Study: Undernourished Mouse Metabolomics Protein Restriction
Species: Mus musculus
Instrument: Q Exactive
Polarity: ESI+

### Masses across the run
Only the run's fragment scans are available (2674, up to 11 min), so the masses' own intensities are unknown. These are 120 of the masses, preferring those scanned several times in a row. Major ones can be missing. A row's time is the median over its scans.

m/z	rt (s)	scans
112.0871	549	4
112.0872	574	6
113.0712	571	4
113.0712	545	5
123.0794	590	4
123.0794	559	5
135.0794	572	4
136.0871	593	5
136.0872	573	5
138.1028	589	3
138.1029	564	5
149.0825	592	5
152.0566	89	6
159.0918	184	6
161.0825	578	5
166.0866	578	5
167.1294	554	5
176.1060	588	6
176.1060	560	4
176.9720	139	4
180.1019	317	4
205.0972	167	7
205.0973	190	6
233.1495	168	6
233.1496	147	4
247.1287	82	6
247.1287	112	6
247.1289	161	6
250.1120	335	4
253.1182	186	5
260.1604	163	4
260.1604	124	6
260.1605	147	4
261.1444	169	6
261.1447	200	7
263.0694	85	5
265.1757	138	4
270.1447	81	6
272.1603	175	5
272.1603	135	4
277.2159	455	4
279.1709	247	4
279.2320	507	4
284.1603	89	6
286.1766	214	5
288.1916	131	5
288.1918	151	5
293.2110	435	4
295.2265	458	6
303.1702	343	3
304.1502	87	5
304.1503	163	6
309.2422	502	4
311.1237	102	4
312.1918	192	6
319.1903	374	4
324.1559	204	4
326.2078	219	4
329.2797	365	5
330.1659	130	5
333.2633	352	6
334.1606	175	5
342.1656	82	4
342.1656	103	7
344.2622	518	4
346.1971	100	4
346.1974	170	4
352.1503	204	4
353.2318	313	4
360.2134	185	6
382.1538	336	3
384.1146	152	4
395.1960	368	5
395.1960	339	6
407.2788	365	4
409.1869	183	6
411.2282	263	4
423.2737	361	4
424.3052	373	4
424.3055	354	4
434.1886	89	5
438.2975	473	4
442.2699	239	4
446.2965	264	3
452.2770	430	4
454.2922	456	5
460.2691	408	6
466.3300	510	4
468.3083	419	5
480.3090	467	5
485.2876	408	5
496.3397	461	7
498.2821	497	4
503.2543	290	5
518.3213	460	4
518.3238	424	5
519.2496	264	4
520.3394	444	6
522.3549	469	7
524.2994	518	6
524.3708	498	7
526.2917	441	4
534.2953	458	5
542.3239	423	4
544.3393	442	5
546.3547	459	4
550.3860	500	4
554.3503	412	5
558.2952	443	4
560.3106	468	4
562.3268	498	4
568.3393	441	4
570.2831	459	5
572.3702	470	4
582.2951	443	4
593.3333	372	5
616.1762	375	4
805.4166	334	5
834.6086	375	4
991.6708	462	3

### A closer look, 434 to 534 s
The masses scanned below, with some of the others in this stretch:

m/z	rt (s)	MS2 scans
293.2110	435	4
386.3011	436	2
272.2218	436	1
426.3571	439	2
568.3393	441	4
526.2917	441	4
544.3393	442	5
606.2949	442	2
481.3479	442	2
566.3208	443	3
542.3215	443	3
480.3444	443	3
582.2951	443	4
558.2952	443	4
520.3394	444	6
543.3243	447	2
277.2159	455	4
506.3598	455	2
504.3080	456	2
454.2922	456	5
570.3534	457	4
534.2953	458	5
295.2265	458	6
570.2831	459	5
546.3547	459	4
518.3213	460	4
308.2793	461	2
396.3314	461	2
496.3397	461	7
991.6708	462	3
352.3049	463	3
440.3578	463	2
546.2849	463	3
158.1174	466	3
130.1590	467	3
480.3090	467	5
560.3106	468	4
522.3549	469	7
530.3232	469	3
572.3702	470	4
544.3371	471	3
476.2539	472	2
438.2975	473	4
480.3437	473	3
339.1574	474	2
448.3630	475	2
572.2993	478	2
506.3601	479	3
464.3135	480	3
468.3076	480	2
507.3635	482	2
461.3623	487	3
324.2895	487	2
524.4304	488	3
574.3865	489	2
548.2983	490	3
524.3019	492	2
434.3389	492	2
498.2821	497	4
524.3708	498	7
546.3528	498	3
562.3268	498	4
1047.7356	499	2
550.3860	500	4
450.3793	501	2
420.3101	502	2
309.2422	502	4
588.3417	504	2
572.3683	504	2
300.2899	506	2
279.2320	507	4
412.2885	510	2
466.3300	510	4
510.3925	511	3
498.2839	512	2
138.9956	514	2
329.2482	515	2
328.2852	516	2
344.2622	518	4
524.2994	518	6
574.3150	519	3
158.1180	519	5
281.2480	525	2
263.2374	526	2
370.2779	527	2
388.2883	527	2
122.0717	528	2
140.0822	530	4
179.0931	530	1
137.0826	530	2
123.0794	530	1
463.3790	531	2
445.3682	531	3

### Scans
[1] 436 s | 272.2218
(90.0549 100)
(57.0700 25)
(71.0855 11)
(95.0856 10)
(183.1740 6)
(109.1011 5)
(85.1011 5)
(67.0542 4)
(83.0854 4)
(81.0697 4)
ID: Ion C15H30NO3+, likely [M+H]+ of C15H29NO3; structure open. Likely class: Carboxylic acids and derivatives.

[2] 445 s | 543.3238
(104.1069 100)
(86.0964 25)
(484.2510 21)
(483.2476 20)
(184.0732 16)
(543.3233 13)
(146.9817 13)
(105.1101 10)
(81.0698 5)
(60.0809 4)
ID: Precursor loses C3H9N to 484.2510. Probably LPC 18:2, C26H50NO7P, as [M+Na]+. The selected precursor is its M+1 isotope peak.

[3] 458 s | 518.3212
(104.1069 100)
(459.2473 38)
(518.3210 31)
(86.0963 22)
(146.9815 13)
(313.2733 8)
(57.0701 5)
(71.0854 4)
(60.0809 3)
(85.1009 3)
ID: Lipid LPC 16:0 (C24H50NO7P, [M+Na]+), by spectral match. Class: lysophosphatidylcholine.

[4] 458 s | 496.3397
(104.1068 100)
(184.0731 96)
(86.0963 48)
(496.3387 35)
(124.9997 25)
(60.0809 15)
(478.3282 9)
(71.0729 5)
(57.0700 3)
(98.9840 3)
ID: Elutes with scan 3, and the two masses fit one molecule, C24H50NO7P, as [M+Na]+ there and [M+H]+ here. Lipid: LPC 16:0 (C24H50NO7P, [M+H]+).

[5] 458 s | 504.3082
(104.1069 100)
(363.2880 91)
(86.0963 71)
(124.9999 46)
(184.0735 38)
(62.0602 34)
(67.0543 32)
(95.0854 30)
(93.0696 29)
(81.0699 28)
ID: The ion is C25H47NO7P+. Likely class: Glycerophospholipids.

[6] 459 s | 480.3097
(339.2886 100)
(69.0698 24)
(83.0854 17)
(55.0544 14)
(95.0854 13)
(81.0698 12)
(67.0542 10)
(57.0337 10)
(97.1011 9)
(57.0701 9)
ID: Fragments: 339.2886 C21H39O3+, 69.0698 C5H9+. Fragments are those of a lysophosphatidylethanolamine. Mass fits LPE 18:1, C23H46NO7P, as [M+H]+. The chain is known only by its carbons and double bonds.

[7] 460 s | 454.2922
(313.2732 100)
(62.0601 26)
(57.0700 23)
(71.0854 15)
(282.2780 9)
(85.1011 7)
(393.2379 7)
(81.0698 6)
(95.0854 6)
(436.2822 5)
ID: Fragments: 313.2732 C19H37O3+, 62.0601 C2H8NO+. Level 3: LPE 16:0 | C21H44NO7P | [M+H]+.

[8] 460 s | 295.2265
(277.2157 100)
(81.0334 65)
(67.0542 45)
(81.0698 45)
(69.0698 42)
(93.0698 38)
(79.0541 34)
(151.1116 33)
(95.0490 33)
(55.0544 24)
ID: The ion is C18H31O3+.

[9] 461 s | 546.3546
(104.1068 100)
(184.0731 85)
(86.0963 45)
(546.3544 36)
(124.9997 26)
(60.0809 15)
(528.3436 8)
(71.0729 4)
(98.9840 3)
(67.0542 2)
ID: Assigned product ions: 184.0731 C5H15NO4P+, 104.1068 C5H14NO+. LPC 20:3, C28H52NO7P, [M+H]+; lysophosphatidylcholine by its class-specific fragments. Double-bond position and branching are not determined.

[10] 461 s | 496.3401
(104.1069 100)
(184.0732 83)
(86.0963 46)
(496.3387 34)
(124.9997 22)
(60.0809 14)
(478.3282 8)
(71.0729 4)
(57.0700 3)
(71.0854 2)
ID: Comes out with scan 3, and together they fit one molecule, C24H50NO7P, as [M+Na]+ there and [M+H]+ here. lysophosphatidylcholine; LPC 16:0; C24H50NO7P; [M+H]+. The spectrum gives chain length, not branching or attachment site.

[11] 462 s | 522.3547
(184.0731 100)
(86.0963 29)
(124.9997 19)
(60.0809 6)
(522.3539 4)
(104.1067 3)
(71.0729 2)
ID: lysophosphatidylcholine; LPC 18:1; C26H52NO7P; [M+H]+.

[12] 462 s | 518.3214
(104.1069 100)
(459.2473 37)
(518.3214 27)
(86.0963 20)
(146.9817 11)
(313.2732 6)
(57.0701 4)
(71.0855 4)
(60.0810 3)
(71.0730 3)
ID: LPC 16:0, C24H50NO7P, [M+Na]+ (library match). Belongs to lysophosphatidylcholine.

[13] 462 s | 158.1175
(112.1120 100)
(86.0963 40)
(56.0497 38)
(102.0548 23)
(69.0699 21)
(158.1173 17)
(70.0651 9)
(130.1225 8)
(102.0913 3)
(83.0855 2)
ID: Ion C8H16NO2+, likely [M+H]+ of C8H15NO2; structure open.
Possible structures for C8H15NO2 [M+H]+ (probability): 0.13 2-(ethenylamino)-4-methylpentanoic acid, C=CNC(CC(C)C)C(=O)O | 0.04 2-methyl-4-(2-methylpropyl)-1,3-oxazolidin-5-one, CC(C)CC1NC(C)OC1=O | 0.83 not listed

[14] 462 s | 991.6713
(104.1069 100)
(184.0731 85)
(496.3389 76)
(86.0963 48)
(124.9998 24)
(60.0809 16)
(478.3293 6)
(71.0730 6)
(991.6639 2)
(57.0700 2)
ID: Appears at about the same time as scan 3, and together they fit one molecule, C24H50NO7P, as [M+Na]+ there and [2M+H]+ here. That would make the ion C48H101N2O14P2+.

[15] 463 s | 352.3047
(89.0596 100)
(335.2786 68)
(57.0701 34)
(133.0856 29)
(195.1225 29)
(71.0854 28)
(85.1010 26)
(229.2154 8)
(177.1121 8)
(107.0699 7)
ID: Fragment formulas: 335.2786 C18H39O5+, 57.0701 C4H9+. Ion C18H42NO5+, likely [M+NH4]+ of C18H38O5; structure open. Likely class: Organooxygen compounds.
Possible structures for C18H38O5 [M+NH4]+ (probability): 0.37 2-[2-[2-(2-decoxyethoxy)ethoxy]ethoxy]ethanol, CCCCCCCCCCOCCOCCOCCOCCO | 0.05 2-[2-[2-[2-(8-methylnonoxy)ethoxy]ethoxy]ethoxy]ethanol, CC(C)CCCCCCCOCCOCCOCCOCCO | 0.58 not listed

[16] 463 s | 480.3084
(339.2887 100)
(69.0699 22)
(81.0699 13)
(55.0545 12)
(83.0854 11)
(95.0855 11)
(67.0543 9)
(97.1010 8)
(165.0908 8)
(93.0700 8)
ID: Assigned product ions: 339.2887 C21H39O3+, 81.0699 C6H9+, 69.0699 C5H9+. [M+H]+ of LPE 18:1, C23H46NO7P (rule-based lipid annotation).

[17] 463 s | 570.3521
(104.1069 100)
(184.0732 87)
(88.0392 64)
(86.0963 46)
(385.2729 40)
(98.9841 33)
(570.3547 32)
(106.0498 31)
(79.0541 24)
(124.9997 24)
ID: lysophosphatidylcholine; LPC 22:5; C30H52NO7P; [M+H]+.

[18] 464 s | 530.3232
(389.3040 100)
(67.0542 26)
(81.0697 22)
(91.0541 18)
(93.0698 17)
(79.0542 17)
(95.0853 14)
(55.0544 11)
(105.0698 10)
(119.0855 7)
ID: Fragment formulas: 389.3040 C25H41O3+, 67.0542 C5H7+. Lipid: LPE 22:4 (C27H48NO7P, [M+H]+).

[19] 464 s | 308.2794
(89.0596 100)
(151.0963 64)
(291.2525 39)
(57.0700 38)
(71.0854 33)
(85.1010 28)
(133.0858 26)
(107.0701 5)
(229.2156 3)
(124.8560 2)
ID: Assigned ions: 291.2525 C16H35O4+, 151.0963 C6H15O4+, 71.0854 C5H11+, 57.0700 C4H9+. Ion C16H38NO4+, likely [M+NH4]+ of C16H34O4; structure open. Likely class: Organooxygen compounds.
Possible structures for C16H34O4 [M+NH4]+ (probability): 0.49 2-[2-(2-decoxyethoxy)ethoxy]ethanol, CCCCCCCCCCOCCOCCOCCO | 0.14 2-[2-[2-(8-methylnonoxy)ethoxy]ethoxy]ethanol, CC(C)CCCCCCCOCCOCCOCCO | 0.06 2-[2-[2-(3-methylnonoxy)ethoxy]ethoxy]ethanol, CCCCCCC(C)CCOCCOCCOCCO | 0.04 2-[2-[2-(7-methylnonoxy)ethoxy]ethoxy]ethanol, CCC(C)CCCCCCOCCOCCOCCO | 0.27 not listed

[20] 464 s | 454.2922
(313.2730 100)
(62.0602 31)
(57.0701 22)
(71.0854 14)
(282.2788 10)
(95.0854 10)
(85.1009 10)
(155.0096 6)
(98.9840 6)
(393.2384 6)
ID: LPE 16:0, C21H44NO7P, [M+H]+; lysophosphatidylethanolamine by its class-specific fragments.

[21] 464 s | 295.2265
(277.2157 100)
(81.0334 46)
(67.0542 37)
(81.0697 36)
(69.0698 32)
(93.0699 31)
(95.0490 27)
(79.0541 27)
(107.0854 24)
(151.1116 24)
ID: The ion is C18H31O3+.

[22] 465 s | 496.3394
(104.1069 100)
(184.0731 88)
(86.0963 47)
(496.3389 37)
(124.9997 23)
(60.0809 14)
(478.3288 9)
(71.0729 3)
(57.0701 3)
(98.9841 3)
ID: Appears at about the same time as scan 3, and together they fit one molecule, C24H50NO7P, as [M+Na]+ there and [M+H]+ here. Fragments are those of a lysophosphatidylcholine. Mass fits LPC 16:0, C24H50NO7P, as [M+H]+. The spectrum gives chain length, not branching or attachment site.

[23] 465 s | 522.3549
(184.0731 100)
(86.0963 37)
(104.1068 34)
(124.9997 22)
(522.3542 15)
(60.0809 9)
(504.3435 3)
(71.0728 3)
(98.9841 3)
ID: Lipid: LPC 18:1 (C26H52NO7P, [M+H]+).

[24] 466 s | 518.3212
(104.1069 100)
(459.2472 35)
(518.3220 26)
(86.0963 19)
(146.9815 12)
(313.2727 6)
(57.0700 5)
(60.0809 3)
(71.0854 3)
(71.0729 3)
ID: Lipid LPC 16:0 (C24H50NO7P, [M+Na]+), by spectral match. (lysophosphatidylcholine)

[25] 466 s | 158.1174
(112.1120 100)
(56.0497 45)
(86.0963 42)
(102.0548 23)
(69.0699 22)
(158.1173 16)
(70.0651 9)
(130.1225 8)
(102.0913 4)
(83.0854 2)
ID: Ion C8H16NO2+, likely [M+H]+ of C8H15NO2; structure open. Likely class: Carboxylic acids and derivatives.
Possible structures for C8H15NO2 [M+H]+ (probability): 0.13 2-(ethenylamino)-4-methylpentanoic acid, C=CNC(CC(C)C)C(=O)O | 0.04 2-methyl-4-(2-methylpropyl)-1,3-oxazolidin-5-one, CC(C)CC1NC(C)OC1=O | 0.83 not listed

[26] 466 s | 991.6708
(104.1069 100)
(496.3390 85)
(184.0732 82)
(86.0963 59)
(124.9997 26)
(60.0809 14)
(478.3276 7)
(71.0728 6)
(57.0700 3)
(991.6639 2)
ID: Appears at about the same time as scan 3, and together they fit one molecule, C24H50NO7P, as [M+Na]+ there and [2M+H]+ here. That would make the ion C48H101N2O14P2+.

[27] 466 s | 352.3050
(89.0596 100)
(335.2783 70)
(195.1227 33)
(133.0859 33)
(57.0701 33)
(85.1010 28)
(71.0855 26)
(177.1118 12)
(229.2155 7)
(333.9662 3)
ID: Fragments: 335.2783 C18H39O5+, 195.1227 C8H19O5+. Ion C18H42NO5+, likely [M+NH4]+ of C18H38O5; structure open. Likely class: Organooxygen compounds.
Possible structures for C18H38O5 [M+NH4]+ (probability): 0.37 2-[2-[2-(2-decoxyethoxy)ethoxy]ethoxy]ethanol, CCCCCCCCCCOCCOCCOCCOCCO | 0.05 2-[2-[2-[2-(8-methylnonoxy)ethoxy]ethoxy]ethoxy]ethanol, CC(C)CCCCCCCOCCOCCOCCOCCO | 0.58 not listed

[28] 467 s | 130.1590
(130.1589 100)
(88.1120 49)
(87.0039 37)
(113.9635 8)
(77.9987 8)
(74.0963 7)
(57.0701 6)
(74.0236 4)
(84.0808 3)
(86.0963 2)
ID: The ion is C8H20N+. Likely class: Organonitrogen compounds.

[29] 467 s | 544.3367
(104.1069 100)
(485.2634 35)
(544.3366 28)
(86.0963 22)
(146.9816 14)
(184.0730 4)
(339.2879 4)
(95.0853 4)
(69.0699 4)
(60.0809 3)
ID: Comes out with scan 11, and the two masses fit one molecule, C26H52NO7P, as [M+H]+ there and [M+Na]+ here. Neutral losses: C3H9N (trimethylamine) to 485.2634. Diagnostic: 104.1069 choline. Lipid LPC 18:1 (C26H52NO7P, [M+Na]+), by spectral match. Class: lysophosphatidylcholine.

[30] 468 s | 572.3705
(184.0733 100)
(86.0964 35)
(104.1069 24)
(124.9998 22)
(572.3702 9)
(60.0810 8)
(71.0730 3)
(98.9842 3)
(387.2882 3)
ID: Assigned ions: 184.0733 C5H15NO4P+, 124.9998 C2H6O4P+, 104.1069 C5H14NO+, 86.0964 C5H12N+. lysophosphatidylcholine; LPC 22:4; C30H54NO7P; [M+H]+.

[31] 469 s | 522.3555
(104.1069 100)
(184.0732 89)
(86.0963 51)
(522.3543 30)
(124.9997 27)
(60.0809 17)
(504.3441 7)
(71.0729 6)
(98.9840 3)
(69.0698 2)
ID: Peaks explained: 184.0732 C5H15NO4P+, 104.1069 C5H14NO+, 86.0963 C5H12N+. Level 3: LPC 18:1 | C26H52NO7P | [M+H]+.

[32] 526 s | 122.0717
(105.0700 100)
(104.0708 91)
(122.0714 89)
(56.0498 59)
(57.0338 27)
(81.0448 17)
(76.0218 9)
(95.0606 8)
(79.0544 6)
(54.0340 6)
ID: Fragments with one fitting formula: 105.0700 C8H9+, 95.0606 C5H7N2+, 81.0448 C4H5N2+, 79.0544 C6H7+, 57.0338 C3H5O+.

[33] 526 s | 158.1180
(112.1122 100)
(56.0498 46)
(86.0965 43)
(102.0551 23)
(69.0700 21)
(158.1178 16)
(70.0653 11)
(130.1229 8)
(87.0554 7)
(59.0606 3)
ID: Precursor loses CH2O2 to 112.1122, C4H8 to 102.0551. Ion C8H16NO2+, likely [M+H]+ of C8H15NO2; structure open. Likely class: Carboxylic acids and derivatives.
Possible structures for C8H15NO2 [M+H]+ (probability): 0.13 2-(ethenylamino)-4-methylpentanoic acid, C=CNC(CC(C)C)C(=O)O | 0.04 2-methyl-4-(2-methylpropyl)-1,3-oxazolidin-5-one, CC(C)CC1NC(C)OC1=O | 0.83 not listed

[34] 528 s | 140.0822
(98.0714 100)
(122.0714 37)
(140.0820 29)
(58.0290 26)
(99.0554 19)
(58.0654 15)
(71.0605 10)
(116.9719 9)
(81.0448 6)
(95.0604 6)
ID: Precursor loses H2O to 122.0714, C2H2O to 98.0714. Ion C6H10N3O+, likely [M+H]+ of C6H9N3O; structure open.

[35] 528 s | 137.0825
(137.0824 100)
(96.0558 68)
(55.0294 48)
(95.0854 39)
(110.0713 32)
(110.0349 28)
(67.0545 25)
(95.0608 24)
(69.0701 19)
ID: Precursor loses HCN to 110.0713. Assigned product ions: 96.0558 C4H6N3+, 55.0294 C2H3N2+. Tentative composition C6H9N4+.
Possible structures (probability): 0.15 4-amino-N,N-dimethyl-1H-imidazole-5-carboxamide, CN(C)C(=O)c1[nH]cnc1N as [M+H-H2O]+ | 0.04 5,6,7,8-tetrahydropteridine, c1ncc2c(n1)NCCN2 as [M+H]+ | 0.81 not listed

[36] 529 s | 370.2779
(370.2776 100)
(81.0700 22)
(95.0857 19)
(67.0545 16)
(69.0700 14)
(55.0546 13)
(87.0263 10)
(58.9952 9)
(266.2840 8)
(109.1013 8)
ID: Assigned ions: 95.0857 C7H11+, 81.0700 C6H9+. Tentative composition C21H40NO2S+.
Possible structures for C21H39NO2S [M+H]+ (probability): 0.16 CCCCCCCCC=CCCCCCCCC1NC(C(=O)O)CS1 (in silico) | 0.84 not listed

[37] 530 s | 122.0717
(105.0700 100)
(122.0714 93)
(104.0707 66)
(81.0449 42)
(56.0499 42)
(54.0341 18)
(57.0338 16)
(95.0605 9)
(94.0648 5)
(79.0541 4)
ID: Fragments with one fitting formula: 105.0700 C8H9+, 95.0605 C5H7N2+, 81.0449 C4H5N2+, 57.0338 C3H5O+, 54.0341 C3H4N+.

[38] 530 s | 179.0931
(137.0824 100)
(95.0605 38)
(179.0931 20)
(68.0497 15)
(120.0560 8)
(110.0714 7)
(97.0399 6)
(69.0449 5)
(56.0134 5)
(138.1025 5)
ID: Precursor loses C2H2O to 137.0824. Fragments: 137.0824 C6H9N4+, 95.0605 C5H7N2+, 68.0497 C4H6N+. Ion C8H11N4O+, likely [M+H]+ of C8H10N4O; structure open.

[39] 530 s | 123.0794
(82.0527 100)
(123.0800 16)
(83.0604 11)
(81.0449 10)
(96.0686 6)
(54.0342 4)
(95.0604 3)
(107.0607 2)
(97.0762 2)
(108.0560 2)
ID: Fragments with one fitting formula: 83.0604 C4H7N2+, 81.0449 C4H5N2+.

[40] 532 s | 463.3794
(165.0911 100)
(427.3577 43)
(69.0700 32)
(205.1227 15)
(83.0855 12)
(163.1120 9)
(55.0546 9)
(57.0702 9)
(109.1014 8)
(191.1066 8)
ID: Precursor loses 2 H2O to 427.3577. Assigned ions: 427.3577 C29H47O2+, 205.1227 C13H17O2+, 165.0911 C10H13O2+, 163.1120 C11H15O+, 83.0855 C6H11+, 69.0700 C5H9+. [M+H]+ of C29H50O4; a weak lead is Cc1c(C)c2c(c(C)c1O)CCC(C)(CCCC(C)CCCC(C)(O)CCCC(C)(C)O)O2 or something close to it. Likely class: Prenol lipids.
Possible structures for C29H50O4 [M+H]+ (probability): 0.15 Cc1c(C)c2c(c(C)c1O)CCC(C)(CCCC(C)CCCC(C)(O)CCCC(C)(C)O)O2 | 0.05 Cc1c(C)c2c(c(C)c1O)CCC(C)(CCCC(C)CC(O)CC(C)CCCC(C)(C)O)O2 | 0.80 not listed

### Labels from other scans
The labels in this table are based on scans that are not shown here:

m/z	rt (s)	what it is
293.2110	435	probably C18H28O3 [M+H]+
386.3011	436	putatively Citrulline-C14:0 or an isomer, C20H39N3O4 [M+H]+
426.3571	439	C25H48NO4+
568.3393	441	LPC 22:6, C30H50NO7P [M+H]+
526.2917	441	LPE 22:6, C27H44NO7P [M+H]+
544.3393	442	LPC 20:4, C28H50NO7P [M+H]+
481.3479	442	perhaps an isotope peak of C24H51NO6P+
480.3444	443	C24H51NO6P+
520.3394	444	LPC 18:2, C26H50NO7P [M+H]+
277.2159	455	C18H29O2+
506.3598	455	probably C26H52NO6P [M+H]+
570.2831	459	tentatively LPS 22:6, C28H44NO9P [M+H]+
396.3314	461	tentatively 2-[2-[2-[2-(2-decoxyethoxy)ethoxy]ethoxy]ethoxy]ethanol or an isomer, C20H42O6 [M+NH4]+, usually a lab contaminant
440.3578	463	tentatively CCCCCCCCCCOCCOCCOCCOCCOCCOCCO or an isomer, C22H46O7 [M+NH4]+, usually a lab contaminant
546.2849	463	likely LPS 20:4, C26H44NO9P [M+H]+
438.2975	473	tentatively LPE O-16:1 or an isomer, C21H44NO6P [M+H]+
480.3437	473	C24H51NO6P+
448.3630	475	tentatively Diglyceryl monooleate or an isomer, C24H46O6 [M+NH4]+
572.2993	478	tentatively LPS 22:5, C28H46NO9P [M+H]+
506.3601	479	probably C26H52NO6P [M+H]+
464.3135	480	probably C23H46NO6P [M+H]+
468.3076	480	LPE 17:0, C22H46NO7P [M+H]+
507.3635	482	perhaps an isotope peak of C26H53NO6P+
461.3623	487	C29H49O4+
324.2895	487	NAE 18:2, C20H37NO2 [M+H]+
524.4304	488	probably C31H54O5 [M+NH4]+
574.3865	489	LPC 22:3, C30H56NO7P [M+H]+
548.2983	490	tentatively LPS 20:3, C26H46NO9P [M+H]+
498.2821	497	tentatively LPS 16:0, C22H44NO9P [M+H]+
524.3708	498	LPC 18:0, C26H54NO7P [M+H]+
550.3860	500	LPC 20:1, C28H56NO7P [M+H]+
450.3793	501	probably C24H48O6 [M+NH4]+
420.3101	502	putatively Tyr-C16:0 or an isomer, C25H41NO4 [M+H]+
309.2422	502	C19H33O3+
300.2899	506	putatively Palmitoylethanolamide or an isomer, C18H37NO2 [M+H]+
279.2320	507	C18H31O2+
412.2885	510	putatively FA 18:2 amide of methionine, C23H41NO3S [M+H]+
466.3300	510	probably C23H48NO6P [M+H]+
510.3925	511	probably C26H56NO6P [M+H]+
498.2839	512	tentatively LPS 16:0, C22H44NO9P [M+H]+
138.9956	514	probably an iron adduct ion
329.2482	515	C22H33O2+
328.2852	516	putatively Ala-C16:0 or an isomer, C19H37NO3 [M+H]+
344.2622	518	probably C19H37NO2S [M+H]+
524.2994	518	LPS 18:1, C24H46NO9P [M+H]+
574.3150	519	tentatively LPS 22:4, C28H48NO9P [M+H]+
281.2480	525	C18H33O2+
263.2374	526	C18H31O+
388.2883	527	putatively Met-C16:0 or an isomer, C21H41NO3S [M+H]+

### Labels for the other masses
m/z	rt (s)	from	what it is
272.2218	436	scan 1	probably C15H29NO3 [M+H]+
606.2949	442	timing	probably [M+K]+ of the molecule that gives 568.3393 (LPC 22:6)
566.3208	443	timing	probably [M+Na]+ of the molecule that gives 544.3393 (LPC 20:4)
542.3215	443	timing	probably [M+Na]+ of the molecule that gives 520.3394 (LPC 18:2)
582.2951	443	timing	probably [M+K]+ of the molecule that gives 544.3393 (LPC 20:4)
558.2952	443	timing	probably [M+K]+ of the molecule that gives 520.3394 (LPC 18:2)
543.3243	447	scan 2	perhaps an isotope peak of C26H50NNaO7P+
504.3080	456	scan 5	C25H47NO7P+
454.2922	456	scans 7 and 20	LPE 16:0, C21H44NO7P [M+H]+
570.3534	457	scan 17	LPC 22:5, C30H52NO7P [M+H]+
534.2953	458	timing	probably [M+K]+ of the molecule that gives 496.3397 (LPC 16:0)
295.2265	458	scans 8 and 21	C18H31O3+
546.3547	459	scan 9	LPC 20:3, C28H52NO7P [M+H]+
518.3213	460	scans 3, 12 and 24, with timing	probably [M+Na]+ of the molecule that gives 496.3397 (LPC 16:0)
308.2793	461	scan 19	probably C16H34O4 [M+NH4]+, in a PEG-type series, so probably a contaminant
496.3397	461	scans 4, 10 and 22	LPC 16:0, C24H50NO7P [M+H]+
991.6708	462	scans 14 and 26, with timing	probably [2M+H]+ of the molecule that gives 496.3397 (LPC 16:0)
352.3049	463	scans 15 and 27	probably C18H38O5 [M+NH4]+, in a PEG-type series, so probably a contaminant
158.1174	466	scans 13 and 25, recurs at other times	probably C8H15NO2 [M+H]+ (perhaps background, or a peak's tail)
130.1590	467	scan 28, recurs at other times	C8H20N+ (perhaps background, or a peak's tail)
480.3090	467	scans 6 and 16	LPE 18:1, C23H46NO7P [M+H]+
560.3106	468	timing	probably [M+K]+ of the molecule that gives 522.3549 (LPC 18:1)
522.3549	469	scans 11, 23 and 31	LPC 18:1, C26H52NO7P [M+H]+
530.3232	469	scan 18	LPE 22:4, C27H48NO7P [M+H]+
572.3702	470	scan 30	LPC 22:4, C30H54NO7P [M+H]+
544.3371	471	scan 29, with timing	probably [M+Na]+ of the molecule that gives 522.3549 (LPC 18:1)
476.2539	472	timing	probably [M+K]+ of the molecule that gives 438.2975 (tentatively LPE O-16:1 or an isomer)
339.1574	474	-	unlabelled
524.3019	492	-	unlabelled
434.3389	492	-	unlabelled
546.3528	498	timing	probably [M+Na]+ of the molecule that gives 524.3708 (LPC 18:0)
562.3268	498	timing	probably [M+K]+ of the molecule that gives 524.3708 (LPC 18:0)
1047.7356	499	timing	probably [2M+H]+ of the molecule that gives 524.3708 (LPC 18:0)
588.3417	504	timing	probably [M+K]+ of the molecule that gives 550.3860 (LPC 20:1)
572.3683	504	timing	probably [M+Na]+ of the molecule that gives 550.3860 (LPC 20:1)
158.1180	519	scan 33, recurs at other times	probably C8H15NO2 [M+H]+ (perhaps background, or a peak's tail)
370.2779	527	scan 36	tentatively C21H40NO2S+
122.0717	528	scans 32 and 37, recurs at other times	unlabelled (perhaps background, or a peak's tail)
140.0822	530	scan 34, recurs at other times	probably C6H9N3O [M+H]+ (perhaps background, or a peak's tail)
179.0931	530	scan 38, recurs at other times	probably C8H10N4O [M+H]+ (perhaps background, or a peak's tail)
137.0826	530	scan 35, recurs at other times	tentatively C6H9N4+ (perhaps background, or a peak's tail)
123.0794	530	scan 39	unlabelled
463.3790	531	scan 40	tentatively Cc1c(C)c2c(c(C)c1O)CCC(C)(CCCC(C)CCCC(C)(O)CCCC(C)(C)O)O2 or an isomer, C29H50O4 [M+H]+
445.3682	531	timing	probably [M+H-H2O]+ of the molecule that gives 463.3790 (C29H50O4)

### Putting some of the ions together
- At 441 s, 2 masses probably come from one molecule, LPC 22:6 (C30H50NO7P): 568.3393 [M+H]+ and 606.2949 [M+K]+.
- At 442 s, 3 masses probably come from one molecule, LPC 20:4 (C28H50NO7P): 544.3393 [M+H]+, 566.3208 [M+Na]+ and 582.2951 [M+K]+.
- At 444 s, 3 masses probably come from one molecule, LPC 18:2 (C26H50NO7P): 520.3394 [M+H]+, 542.3215 [M+Na]+ and 558.2952 [M+K]+.
- At 461 s, 4 masses probably come from one molecule, LPC 16:0 (C24H50NO7P): 496.3397 [M+H]+, 518.3213 [M+Na]+, 534.2953 [M+K]+ and 991.6708 [2M+H]+.
- At 469 s, 3 masses probably come from one molecule, LPC 18:1 (C26H52NO7P): 522.3549 [M+H]+, 544.3371 [M+Na]+ and 560.3106 [M+K]+.
- At 473 s, 2 masses probably come from one molecule, tentatively LPE O-16:1 or an isomer (C21H44NO6P): 438.2975 [M+H]+ and 476.2539 [M+K]+.
- At 498 s, 4 masses probably come from one molecule, LPC 18:0 (C26H54NO7P): 524.3708 [M+H]+, 546.3528 [M+Na]+, 562.3268 [M+K]+ and 1047.7356 [2M+H]+.
- At 500 s, 3 masses probably come from one molecule, LPC 20:1 (C28H56NO7P): 550.3860 [M+H]+, 572.3683 [M+Na]+ and 588.3417 [M+K]+.
- At 531 s, 2 masses probably come from one molecule, tentatively Cc1c(C)c2c(c(C)c1O)CCC(C)(CCCC(C)CCCC(C)(O)CCCC(C)(C)O)O2 or an isomer (C29H50O4): 463.3790 [M+H]+ and 445.3682 [M+H-H2O]+.